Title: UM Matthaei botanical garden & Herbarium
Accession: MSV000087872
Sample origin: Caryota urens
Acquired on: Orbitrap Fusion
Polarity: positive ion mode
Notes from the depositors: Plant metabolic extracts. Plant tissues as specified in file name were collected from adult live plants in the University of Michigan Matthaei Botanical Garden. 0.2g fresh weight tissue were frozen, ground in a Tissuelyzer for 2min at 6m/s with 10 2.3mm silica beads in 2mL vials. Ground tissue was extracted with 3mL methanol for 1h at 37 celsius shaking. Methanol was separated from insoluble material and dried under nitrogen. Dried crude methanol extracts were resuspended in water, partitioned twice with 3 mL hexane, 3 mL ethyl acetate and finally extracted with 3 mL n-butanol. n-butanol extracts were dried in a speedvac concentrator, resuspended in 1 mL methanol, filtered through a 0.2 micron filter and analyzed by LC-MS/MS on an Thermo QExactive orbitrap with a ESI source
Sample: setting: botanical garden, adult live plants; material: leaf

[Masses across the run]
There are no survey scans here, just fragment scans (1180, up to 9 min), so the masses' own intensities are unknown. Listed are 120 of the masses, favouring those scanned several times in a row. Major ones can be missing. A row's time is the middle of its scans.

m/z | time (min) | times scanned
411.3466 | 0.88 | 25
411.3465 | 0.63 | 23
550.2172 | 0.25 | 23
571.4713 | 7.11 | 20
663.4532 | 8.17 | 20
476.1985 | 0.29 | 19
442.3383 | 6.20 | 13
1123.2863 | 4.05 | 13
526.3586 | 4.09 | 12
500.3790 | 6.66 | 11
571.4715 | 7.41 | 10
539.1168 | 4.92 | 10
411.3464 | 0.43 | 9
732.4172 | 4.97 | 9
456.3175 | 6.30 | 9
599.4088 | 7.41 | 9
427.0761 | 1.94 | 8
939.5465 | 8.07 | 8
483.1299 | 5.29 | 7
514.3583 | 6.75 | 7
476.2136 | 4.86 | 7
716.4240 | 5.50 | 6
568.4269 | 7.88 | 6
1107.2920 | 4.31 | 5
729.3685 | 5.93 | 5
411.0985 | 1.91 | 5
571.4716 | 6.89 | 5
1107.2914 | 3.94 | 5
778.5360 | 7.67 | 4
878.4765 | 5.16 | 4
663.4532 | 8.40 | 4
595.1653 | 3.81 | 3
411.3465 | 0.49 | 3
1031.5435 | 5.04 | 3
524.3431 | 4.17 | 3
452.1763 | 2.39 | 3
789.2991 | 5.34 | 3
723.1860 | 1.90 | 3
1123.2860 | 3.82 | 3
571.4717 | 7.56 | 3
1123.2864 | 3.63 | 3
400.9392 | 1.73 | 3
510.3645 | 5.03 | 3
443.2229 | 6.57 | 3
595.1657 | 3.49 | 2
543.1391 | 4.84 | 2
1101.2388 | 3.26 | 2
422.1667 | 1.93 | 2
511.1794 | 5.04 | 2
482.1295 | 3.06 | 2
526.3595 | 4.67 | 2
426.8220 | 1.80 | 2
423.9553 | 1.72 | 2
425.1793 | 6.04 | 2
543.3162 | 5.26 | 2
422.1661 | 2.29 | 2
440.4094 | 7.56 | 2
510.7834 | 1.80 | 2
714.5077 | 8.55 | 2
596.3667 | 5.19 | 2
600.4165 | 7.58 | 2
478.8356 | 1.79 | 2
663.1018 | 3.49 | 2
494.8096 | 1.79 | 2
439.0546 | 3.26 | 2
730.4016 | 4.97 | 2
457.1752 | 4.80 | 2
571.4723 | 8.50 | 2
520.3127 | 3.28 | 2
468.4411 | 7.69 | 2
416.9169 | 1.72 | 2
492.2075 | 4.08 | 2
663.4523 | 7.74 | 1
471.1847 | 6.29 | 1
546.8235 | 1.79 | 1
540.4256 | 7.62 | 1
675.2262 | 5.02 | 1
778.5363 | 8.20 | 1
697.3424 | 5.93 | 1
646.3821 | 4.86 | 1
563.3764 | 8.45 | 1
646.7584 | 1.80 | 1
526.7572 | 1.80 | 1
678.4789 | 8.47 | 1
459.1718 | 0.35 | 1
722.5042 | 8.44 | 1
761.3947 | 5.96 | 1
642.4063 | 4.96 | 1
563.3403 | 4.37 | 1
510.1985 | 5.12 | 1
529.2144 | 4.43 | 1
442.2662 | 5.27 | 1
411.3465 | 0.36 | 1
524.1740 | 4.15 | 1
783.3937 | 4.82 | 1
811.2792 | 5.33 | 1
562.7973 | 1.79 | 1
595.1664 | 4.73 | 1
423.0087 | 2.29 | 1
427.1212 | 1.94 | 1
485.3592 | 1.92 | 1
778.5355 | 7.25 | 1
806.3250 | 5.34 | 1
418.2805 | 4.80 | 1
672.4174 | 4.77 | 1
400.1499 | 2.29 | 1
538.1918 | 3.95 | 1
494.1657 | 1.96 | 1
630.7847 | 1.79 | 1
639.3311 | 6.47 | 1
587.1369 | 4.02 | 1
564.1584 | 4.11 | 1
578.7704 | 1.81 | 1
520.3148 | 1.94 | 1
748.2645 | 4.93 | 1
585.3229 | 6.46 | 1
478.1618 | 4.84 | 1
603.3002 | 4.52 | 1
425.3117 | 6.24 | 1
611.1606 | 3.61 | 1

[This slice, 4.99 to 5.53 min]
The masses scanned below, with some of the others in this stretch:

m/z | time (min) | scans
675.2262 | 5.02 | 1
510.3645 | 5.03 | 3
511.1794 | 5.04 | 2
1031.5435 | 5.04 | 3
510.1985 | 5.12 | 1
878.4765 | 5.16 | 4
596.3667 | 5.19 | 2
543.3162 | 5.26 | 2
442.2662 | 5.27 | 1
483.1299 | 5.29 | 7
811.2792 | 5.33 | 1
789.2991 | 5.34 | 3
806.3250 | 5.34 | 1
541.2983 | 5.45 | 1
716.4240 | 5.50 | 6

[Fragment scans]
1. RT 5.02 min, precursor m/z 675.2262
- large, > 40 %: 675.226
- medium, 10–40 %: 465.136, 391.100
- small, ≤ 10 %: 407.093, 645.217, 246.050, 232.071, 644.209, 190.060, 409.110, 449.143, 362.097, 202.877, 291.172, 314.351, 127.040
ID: Ion formula probably C31H40NaO15+.
Assigned peaks: 127.040 = C6H7O3+; 190.060 = C9H11NaO3+•; 232.071 = C11H13NaO4+•; 246.050 = C11H11NaO5+•; 291.172 = C19H24NaO+; 362.097 = C16H19NaO8+•; 391.100 = C17H20NaO9+; 407.093 = C17H20NaO10+; 409.110 = C17H22NaO10+; 465.136 = C20H26NaO11+; 644.209 = C30H37NaO14+•; 645.217 = C30H38NaO14+ loss of CH2O; 675.226 = precursor

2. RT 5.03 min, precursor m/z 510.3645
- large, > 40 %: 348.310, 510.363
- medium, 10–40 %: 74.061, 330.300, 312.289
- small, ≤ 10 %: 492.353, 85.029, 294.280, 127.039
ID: Ion formula probably C25H52NO9+.
Assigned peaks: 74.061 = C3H8NO+; 85.029 = C4H5O2+; 312.289 = C19H38NO2+; 330.300 = C19H40NO3+; 348.310 = C19H42NO4+; 492.353 = C25H50NO8+ loss of H2O; 510.363 = precursor

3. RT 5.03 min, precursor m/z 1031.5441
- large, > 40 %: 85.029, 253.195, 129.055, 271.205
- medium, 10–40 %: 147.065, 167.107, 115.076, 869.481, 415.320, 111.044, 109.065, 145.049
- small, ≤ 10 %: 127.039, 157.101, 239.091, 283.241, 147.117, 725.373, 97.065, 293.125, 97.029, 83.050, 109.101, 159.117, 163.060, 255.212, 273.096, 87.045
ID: Composition C51H83O21+; not identified further. Class: Steroids and steroid derivatives.
Chance of each structure: Protodioscin, CC(CCC1(O)OC2CC3C4CC=C5CC(OC6OC(CO)C(OC7OC(C)C(O)C(O)C7O)C(O)C6OC6OC(C)C(O)C(O)C6O)CCC5(C)C4CCC3(C)C2C1C)COC1OC(CO)C(O)C(O)C1O as [M+H-H2O]+, p=0.29; Pseudoprotodioscin, CC1=C(CCC(C)COC2OC(CO)C(O)C(O)C2O)OC2CC3C4CC=C5CC(OC6OC(CO)C(OC7OC(C)C(O)C(O)C7O)C(O)C6OC6OC(C)C(O)C(O)C6O)CCC5(C)C4CCC3(C)C12 as [M+H]+, p=0.06; CC(CCC1(O)OC2CC3C4CC=C5CC(OC6OC(CO)C(O)C(OC7OC(C)C(O)C(O)C7O)C6OC6OC(C)C(O)C(O)C6O)CCC5(C)C4CCC3(C)C2C1C)COC1OC(CO)C(O)C(O)C1O as [M+H-H2O]+, p=0.04; none of these, p=0.61
Assigned peaks: 83.050 = C5H7O+; 85.029 = C4H5O2+; 97.029 = C5H5O2+; 97.065 = C6H9O+; 109.065 = C7H9O+; 109.101 = C8H13+; 111.044 = C6H7O2+; 115.076 = C6H11O2+; 127.039 = C6H7O3+; 129.055 = C6H9O3+; 145.049 = C6H9O4+; 147.065 = C6H11O4+; 147.117 = C11H15+; 157.101 = C12H13+; 159.117 = C12H15+; 163.060 = C6H11O5+; 167.107 = C10H15O2+; 239.091 = C12H15O5+; 253.195 = C19H25+; 255.212 = C19H27+; 271.205 = C19H27O+; 283.241 = C21H31+; 293.125 = C12H21O8+; 415.320 = C27H43O3+; 725.373 = C37H57O14+

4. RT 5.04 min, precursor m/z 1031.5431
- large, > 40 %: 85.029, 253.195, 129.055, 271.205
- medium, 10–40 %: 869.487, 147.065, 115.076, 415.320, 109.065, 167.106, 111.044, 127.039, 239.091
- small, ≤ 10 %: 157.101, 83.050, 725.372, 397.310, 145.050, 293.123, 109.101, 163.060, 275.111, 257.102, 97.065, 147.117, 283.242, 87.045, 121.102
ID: Composition C51H83O21+; not identified further.
Chance of each structure: Protodioscin, CC(CCC1(O)OC2CC3C4CC=C5CC(OC6OC(CO)C(OC7OC(C)C(O)C(O)C7O)C(O)C6OC6OC(C)C(O)C(O)C6O)CCC5(C)C4CCC3(C)C2C1C)COC1OC(CO)C(O)C(O)C1O as [M+H-H2O]+, p=0.29; Pseudoprotodioscin, CC1=C(CCC(C)COC2OC(CO)C(O)C(O)C2O)OC2CC3C4CC=C5CC(OC6OC(CO)C(OC7OC(C)C(O)C(O)C7O)C(O)C6OC6OC(C)C(O)C(O)C6O)CCC5(C)C4CCC3(C)C12 as [M+H]+, p=0.06; CC(CCC1(O)OC2CC3C4CC=C5CC(OC6OC(CO)C(O)C(OC7OC(C)C(O)C(O)C7O)C6OC6OC(C)C(O)C(O)C6O)CCC5(C)C4CCC3(C)C2C1C)COC1OC(CO)C(O)C(O)C1O as [M+H-H2O]+, p=0.04; none of these, p=0.61
Assigned peaks: 83.050 = C5H7O+; 85.029 = C4H5O2+; 87.045 = C4H7O2+; 97.065 = C6H9O+; 109.065 = C7H9O+; 109.101 = C8H13+; 111.044 = C6H7O2+; 115.076 = C6H11O2+; 121.102 = C9H13+; 127.039 = C6H7O3+; 129.055 = C6H9O3+; 145.050 = C6H9O4+; 147.065 = C6H11O4+; 147.117 = C11H15+; 157.101 = C12H13+; 163.060 = C6H11O5+; 167.106 = C10H15O2+; 239.091 = C12H15O5+; 253.195 = C19H25+; 257.102 = C12H17O6+; 271.205 = C19H27O+; 283.242 = C21H31+; 293.123 = C12H21O8+; 397.310 = C27H41O2+; 415.320 = C27H43O3+; 725.372 = C37H57O14+; 869.487 = C45H73O16+

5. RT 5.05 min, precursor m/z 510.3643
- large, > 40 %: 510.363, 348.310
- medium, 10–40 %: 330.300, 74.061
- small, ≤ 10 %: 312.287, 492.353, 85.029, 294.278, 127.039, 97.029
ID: Ion formula probably C25H52NO9+.
Assigned peaks: 74.061 = C3H8NO+; 85.029 = C4H5O2+; 330.300 = C19H40NO3+; 348.310 = C19H42NO4+; 492.353 = C25H50NO8+ loss of H2O; 510.363 = precursor

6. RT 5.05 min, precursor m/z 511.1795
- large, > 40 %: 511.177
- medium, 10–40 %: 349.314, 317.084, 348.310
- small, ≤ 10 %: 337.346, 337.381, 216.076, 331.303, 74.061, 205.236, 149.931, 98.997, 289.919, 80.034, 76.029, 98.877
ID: Composition C22H32NaO12+; not identified further. A better scan would help confirm this.

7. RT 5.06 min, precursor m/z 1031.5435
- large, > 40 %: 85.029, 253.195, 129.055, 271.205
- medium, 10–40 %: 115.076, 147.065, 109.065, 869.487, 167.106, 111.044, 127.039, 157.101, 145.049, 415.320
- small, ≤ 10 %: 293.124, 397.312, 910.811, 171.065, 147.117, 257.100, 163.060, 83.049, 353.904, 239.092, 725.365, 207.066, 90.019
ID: Composition C51H83O21+; not identified further. Class: Steroids and steroid derivatives.
Assigned peaks: 83.049 = C5H7O+; 85.029 = C4H5O2+; 109.065 = C7H9O+; 111.044 = C6H7O2+; 115.076 = C6H11O2+; 127.039 = C6H7O3+; 129.055 = C6H9O3+; 145.049 = C6H9O4+; 147.065 = C6H11O4+; 147.117 = C11H15+; 157.101 = C12H13+; 163.060 = C6H11O5+; 167.106 = C10H15O2+; 171.065 = C8H11O4+; 207.066 = C11H11O4+; 239.092 = C12H15O5+; 253.195 = C19H25+; 271.205 = C19H27O+; 293.124 = C12H21O8+; 397.312 = C27H41O2+; 415.320 = C27H43O3+; 869.487 = C45H73O16+

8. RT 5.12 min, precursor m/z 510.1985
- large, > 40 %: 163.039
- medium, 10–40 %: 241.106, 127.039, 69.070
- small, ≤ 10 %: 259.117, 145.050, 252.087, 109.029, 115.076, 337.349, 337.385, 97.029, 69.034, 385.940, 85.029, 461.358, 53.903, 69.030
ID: Ion formula probably C24H32NO11+.
Assigned peaks: 69.070 = C5H9+; 109.029 = C6H5O2+; 115.076 = C6H11O2+; 127.039 = C6H7O3+; 145.050 = C6H9O4+; 163.039 = C9H7O3+; 241.106 = C12H17O5+; 252.087 = C12H14NO5+; 259.117 = C12H19O6+

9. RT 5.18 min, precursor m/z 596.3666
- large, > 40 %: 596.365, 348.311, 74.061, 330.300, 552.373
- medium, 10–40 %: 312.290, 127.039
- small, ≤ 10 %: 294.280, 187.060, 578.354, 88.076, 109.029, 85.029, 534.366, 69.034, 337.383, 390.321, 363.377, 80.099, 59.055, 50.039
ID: Likely formula C28H53NO12 ([M+H]+, ion C28H54NO12+).
Assigned peaks: 69.034 = C4H5O+; 74.061 = C3H8NO+; 85.029 = C4H5O2+; 88.076 = C4H10NO+; 109.029 = C6H5O2+; 127.039 = C6H7O3+; 187.060 = C8H11O5+; 294.280 = C19H36NO+; 312.290 = C19H38NO2+; 330.300 = C19H40NO3+; 337.383 = C24H49+; 348.311 = C19H42NO4+; 390.321 = C21H44NO5+; 534.366 = C27H52NO9+ loss of CH2O3; 552.373 = C27H54NO10+ loss of CO2; 578.354 = C28H52NO11+ loss of H2O; 596.365 = precursor

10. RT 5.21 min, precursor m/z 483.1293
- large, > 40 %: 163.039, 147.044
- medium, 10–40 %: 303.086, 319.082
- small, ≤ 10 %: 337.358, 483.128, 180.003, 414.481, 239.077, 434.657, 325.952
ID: Composition C25H23O10+; not identified further.
Assigned peaks: 147.044 = C9H7O2+; 163.039 = C9H7O3+; 303.086 = C16H15O6+; 319.082 = C16H15O7+; 483.128 = precursor

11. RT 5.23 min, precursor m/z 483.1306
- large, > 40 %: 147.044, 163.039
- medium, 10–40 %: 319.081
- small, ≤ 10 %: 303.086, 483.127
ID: Composition C25H23O10+; not identified further.
Assigned peaks: 147.044 = C9H7O2+; 163.039 = C9H7O3+; 303.086 = C16H15O6+; 319.081 = C16H15O7+; 483.127 = precursor

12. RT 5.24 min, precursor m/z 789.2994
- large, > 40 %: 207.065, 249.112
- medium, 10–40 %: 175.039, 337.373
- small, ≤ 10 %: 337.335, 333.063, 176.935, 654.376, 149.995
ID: Likely formula C39H48O17 ([M+H]+, ion C39H49O17+).
Chance of each structure for C39H48O17 [M+H]+: COc1cc(C=CC(=O)OCC2OC(OCC3C(CO)Cc4cc(OC)c(O)c(OC)c4C3c3cc(OC)c(O)c(OC)c3)C(O)C(O)C2O)cc(OC)c1O, p=0.48; COc1cc(C=CC(=O)OCC2OC(OCC3C(Cc4cc(OC)c(O)c(OC)c4)COC3c3cc(OC)c(O)c(OC)c3)C(O)C(O)C2O)cc(OC)c1O, p=0.06; COc1cc(C=CC(=O)OCC2OC(OCC3C(OC)Cc4cc(OC)c(O)c(OC)c4C3c3cc(OC)c(O)c(OC)c3)C(O)C(O)C2O)cc(OC)c1O, p=0.06; none of these, p=0.40
Assigned peaks: 175.039 = C10H7O3+; 207.065 = C11H11O4+; 249.112 = C14H17O4+

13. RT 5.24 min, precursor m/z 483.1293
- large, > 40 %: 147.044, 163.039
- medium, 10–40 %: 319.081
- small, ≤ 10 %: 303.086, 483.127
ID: Composition C25H23O10+; not identified further.
Assigned peaks: 147.044 = C9H7O2+; 163.039 = C9H7O3+; 303.086 = C16H15O6+; 319.081 = C16H15O7+; 483.127 = precursor

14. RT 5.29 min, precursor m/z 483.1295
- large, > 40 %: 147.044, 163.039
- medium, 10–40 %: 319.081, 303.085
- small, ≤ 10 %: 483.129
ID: Composition C25H23O10+; not identified further.
Assigned peaks: 147.044 = C9H7O2+; 163.039 = C9H7O3+; 303.085 = C16H15O6+; 319.081 = C16H15O7+; 483.129 = precursor

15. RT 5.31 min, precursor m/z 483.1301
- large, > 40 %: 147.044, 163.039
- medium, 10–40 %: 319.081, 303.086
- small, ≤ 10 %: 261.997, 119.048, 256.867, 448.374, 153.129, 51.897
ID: Composition C25H23O10+; not identified further.
Assigned peaks: 147.044 = C9H7O2+; 163.039 = C9H7O3+; 303.086 = C16H15O6+; 319.081 = C16H15O7+

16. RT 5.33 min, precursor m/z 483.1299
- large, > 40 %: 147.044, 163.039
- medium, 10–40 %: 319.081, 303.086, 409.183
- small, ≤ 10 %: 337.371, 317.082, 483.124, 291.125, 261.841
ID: Composition C25H23O10+; not identified further.
Assigned peaks: 147.044 = C9H7O2+; 163.039 = C9H7O3+; 303.086 = C16H15O6+; 319.081 = C16H15O7+; 483.124 = precursor

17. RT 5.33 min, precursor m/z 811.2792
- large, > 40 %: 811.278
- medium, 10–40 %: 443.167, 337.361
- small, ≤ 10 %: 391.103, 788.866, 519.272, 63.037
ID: Elutes with scan 12, and the two masses fit one molecule, C39H48O17, as [M+H]+ there and [M+Na]+ here. The ion is then C39H48NaO17+.
Assigned peaks: 391.103 = C19H19O9+; 443.167 = C22H28NaO8+; 519.272 = C30H40NaO6+; 811.278 = precursor

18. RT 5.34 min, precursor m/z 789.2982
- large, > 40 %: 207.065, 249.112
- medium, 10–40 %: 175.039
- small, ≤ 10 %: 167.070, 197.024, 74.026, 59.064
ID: Composition C39H49O17+; not identified further.
Assigned peaks: 167.070 = C9H11O3+; 175.039 = C10H7O3+; 207.065 = C11H11O4+; 249.112 = C14H17O4+

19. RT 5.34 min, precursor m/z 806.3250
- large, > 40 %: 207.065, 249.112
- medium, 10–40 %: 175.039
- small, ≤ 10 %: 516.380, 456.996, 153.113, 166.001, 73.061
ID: Elutes with scan 12, and together they fit one molecule, C39H48O17, as [M+H]+ there and [M+NH4]+ here. So this ion is probably C39H52NO17+.
Chance of each structure for C39H48O17 [M+NH4]+: COc1cc(C=CC(=O)OCC2OC(OCC3C(CO)Cc4cc(OC)c(O)c(OC)c4C3c3cc(OC)c(O)c(OC)c3)C(O)C(O)C2O)cc(OC)c1O, p=0.22; COc1cc(C=CC(=O)OCC2OC(OCC3C(OC)Cc4cc(OC)c(O)c(OC)c4C3c3cc(OC)c(O)c(OC)c3)C(O)C(O)C2O)cc(OC)c1O, p=0.10; COc1cc(C=CC(=O)OCC2OC(OCC3C(Cc4cc(OC)c(O)c(OC)c4)COC3c3cc(OC)c(O)c(OC)c3)C(O)C(O)C2O)cc(OC)c1O, p=0.07; none of these, p=0.61
Assigned peaks: 175.039 = C10H7O3+; 207.065 = C11H11O4+; 249.112 = C14H17O4+

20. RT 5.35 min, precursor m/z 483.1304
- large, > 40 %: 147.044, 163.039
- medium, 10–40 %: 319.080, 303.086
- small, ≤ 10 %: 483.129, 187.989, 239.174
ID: Composition C25H23O10+; not identified further.
Assigned peaks: 147.044 = C9H7O2+; 163.039 = C9H7O3+; 303.086 = C16H15O6+; 319.080 = C16H15O7+; 483.129 = precursor

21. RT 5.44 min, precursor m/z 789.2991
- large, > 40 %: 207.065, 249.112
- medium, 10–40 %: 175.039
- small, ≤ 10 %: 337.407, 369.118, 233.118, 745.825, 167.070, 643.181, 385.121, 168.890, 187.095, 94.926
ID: Likely formula C39H48O17 ([M+H]+, ion C39H49O17+).
Chance of each structure for C39H48O17 [M+H]+: COc1cc(C=CC(=O)OCC2OC(OCC3C(CO)Cc4cc(OC)c(O)c(OC)c4C3c3cc(OC)c(O)c(OC)c3)C(O)C(O)C2O)cc(OC)c1O, p=0.48; COc1cc(C=CC(=O)OCC2OC(OCC3C(Cc4cc(OC)c(O)c(OC)c4)COC3c3cc(OC)c(O)c(OC)c3)C(O)C(O)C2O)cc(OC)c1O, p=0.06; COc1cc(C=CC(=O)OCC2OC(OCC3C(OC)Cc4cc(OC)c(O)c(OC)c4C3c3cc(OC)c(O)c(OC)c3)C(O)C(O)C2O)cc(OC)c1O, p=0.06; none of these, p=0.40
Assigned peaks: 175.039 = C10H7O3+; 207.065 = C11H11O4+; 233.118 = C14H17O3+; 249.112 = C14H17O4+; 369.118 = C17H21O9+

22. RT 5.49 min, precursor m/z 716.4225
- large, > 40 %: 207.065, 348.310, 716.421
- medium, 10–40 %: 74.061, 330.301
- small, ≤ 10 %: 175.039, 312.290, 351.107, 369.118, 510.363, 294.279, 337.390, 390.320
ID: Small ions: 74.061 C3H8NO+.

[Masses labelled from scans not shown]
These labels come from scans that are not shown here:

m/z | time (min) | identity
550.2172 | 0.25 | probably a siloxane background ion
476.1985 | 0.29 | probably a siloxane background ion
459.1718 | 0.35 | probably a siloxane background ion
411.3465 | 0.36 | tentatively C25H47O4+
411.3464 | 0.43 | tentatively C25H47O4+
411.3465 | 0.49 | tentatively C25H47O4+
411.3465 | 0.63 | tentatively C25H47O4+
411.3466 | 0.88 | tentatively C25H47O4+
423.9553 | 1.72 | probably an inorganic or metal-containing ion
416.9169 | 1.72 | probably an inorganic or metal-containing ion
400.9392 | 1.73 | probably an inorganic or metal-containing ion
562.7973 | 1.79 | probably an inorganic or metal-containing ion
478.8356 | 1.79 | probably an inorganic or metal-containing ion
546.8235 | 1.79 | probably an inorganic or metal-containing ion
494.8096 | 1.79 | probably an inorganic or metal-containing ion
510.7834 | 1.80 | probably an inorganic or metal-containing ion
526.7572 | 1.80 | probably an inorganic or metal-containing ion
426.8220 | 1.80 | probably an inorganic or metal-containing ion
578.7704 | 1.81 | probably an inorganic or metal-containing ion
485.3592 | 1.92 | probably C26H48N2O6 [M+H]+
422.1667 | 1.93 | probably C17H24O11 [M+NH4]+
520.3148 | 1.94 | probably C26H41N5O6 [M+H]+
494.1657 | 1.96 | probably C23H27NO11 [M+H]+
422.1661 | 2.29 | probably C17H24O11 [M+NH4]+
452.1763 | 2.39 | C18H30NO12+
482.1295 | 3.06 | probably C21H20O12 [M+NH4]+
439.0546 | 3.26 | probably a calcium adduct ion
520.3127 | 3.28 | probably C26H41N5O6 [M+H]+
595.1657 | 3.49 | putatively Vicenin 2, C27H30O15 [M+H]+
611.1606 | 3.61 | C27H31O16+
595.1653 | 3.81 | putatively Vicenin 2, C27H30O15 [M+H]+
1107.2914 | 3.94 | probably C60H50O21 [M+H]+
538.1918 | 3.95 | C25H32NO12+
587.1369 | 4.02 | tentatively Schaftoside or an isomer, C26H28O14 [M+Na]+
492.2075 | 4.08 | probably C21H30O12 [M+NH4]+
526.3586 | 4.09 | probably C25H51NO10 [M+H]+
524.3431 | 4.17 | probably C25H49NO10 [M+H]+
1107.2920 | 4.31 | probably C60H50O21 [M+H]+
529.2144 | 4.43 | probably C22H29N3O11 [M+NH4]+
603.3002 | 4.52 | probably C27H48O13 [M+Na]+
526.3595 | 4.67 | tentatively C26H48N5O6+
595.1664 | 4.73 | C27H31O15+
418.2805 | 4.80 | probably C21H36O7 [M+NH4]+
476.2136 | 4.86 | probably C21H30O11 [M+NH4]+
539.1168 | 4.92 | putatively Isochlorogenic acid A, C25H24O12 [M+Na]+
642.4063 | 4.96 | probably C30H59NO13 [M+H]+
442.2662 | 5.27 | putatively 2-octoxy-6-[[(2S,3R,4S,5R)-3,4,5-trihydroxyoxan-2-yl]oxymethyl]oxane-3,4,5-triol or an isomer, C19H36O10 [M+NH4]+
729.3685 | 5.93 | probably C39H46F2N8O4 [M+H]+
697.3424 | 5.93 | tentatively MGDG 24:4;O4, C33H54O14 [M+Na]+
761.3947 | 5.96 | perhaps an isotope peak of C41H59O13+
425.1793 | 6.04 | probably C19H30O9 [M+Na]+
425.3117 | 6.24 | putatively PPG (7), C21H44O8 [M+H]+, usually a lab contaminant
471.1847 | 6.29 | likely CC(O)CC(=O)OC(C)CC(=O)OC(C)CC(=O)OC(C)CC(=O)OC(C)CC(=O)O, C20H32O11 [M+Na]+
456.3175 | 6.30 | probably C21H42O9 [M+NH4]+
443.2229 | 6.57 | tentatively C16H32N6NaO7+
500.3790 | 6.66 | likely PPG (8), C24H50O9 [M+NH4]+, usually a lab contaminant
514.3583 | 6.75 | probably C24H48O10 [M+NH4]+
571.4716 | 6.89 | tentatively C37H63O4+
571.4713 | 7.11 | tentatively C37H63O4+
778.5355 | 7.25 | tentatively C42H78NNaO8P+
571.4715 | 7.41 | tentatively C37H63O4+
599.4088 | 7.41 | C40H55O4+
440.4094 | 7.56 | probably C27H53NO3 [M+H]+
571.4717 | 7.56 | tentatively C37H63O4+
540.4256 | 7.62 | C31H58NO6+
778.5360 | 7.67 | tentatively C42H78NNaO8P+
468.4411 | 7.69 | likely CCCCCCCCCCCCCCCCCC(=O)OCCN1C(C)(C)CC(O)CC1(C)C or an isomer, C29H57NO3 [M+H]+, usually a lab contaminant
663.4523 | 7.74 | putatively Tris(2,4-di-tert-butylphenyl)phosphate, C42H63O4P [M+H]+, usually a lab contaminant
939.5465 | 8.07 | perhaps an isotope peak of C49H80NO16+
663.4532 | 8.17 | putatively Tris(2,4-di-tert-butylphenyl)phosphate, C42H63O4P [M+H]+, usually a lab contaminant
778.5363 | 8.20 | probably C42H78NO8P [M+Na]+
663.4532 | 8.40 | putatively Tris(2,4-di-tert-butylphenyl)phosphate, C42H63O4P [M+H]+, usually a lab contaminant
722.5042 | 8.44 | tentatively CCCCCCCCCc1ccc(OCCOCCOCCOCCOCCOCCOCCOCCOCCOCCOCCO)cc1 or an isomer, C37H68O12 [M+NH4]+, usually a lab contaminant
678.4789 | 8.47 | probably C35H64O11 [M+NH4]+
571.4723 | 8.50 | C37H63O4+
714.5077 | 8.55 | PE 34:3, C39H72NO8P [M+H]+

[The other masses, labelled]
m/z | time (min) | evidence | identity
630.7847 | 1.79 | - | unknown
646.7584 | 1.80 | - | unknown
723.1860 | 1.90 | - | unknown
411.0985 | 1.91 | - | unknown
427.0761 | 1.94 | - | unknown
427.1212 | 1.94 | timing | probably [M+Na]+ of the molecule that gives 422.1667 (C17H24O11)
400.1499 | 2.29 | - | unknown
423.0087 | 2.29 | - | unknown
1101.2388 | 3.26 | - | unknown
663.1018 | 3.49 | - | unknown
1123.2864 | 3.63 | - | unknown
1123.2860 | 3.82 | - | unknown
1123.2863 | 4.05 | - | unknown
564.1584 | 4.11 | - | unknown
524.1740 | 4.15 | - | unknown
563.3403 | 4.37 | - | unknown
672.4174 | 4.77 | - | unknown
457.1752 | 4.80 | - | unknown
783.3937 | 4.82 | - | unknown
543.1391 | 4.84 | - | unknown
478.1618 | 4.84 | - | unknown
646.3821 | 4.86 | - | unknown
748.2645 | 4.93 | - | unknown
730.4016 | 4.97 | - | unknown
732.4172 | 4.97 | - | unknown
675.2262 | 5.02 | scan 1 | tentatively C31H40NaO15+
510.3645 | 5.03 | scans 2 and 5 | tentatively C25H52NO9+
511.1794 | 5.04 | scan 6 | probably C22H32NaO12+
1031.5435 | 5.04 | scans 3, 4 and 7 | C51H83O21+
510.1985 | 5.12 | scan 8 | tentatively C24H32NO11+
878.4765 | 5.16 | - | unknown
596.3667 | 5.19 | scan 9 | probably C28H53NO12 [M+H]+
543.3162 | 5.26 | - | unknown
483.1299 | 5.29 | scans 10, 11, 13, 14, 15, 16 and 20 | C25H23O10+
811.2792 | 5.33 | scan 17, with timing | probably [M+Na]+ of the molecule that gives 789.2991 (C39H48O17)
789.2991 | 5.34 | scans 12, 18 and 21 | probably C39H48O17 [M+H]+
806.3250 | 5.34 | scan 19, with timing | probably [M+NH4]+ of the molecule that gives 789.2991 (C39H48O17)
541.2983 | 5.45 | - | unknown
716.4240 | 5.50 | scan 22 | unknown
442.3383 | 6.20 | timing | probably [M+NH4]+ of the molecule that gives 425.3117 (putatively PPG (7)), usually a lab contaminant
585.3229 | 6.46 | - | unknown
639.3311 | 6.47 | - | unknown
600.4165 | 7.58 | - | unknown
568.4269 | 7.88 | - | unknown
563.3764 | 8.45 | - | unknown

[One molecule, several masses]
- At 1.93 min, 2 masses probably come from one molecule, C17H24O11: 422.1667 [M+NH4]+ and 427.1212 [M+Na]+.
- At 5.34 min, 3 masses probably come from one molecule, C39H48O17: 789.2991 [M+H]+, 811.2792 [M+Na]+ and 806.3250 [M+NH4]+.
- At 6.24 min, 2 masses probably come from one molecule, putatively PPG (7) (C21H44O8), usually a lab contaminant: 425.3117 [M+H]+ and 442.3383 [M+NH4]+.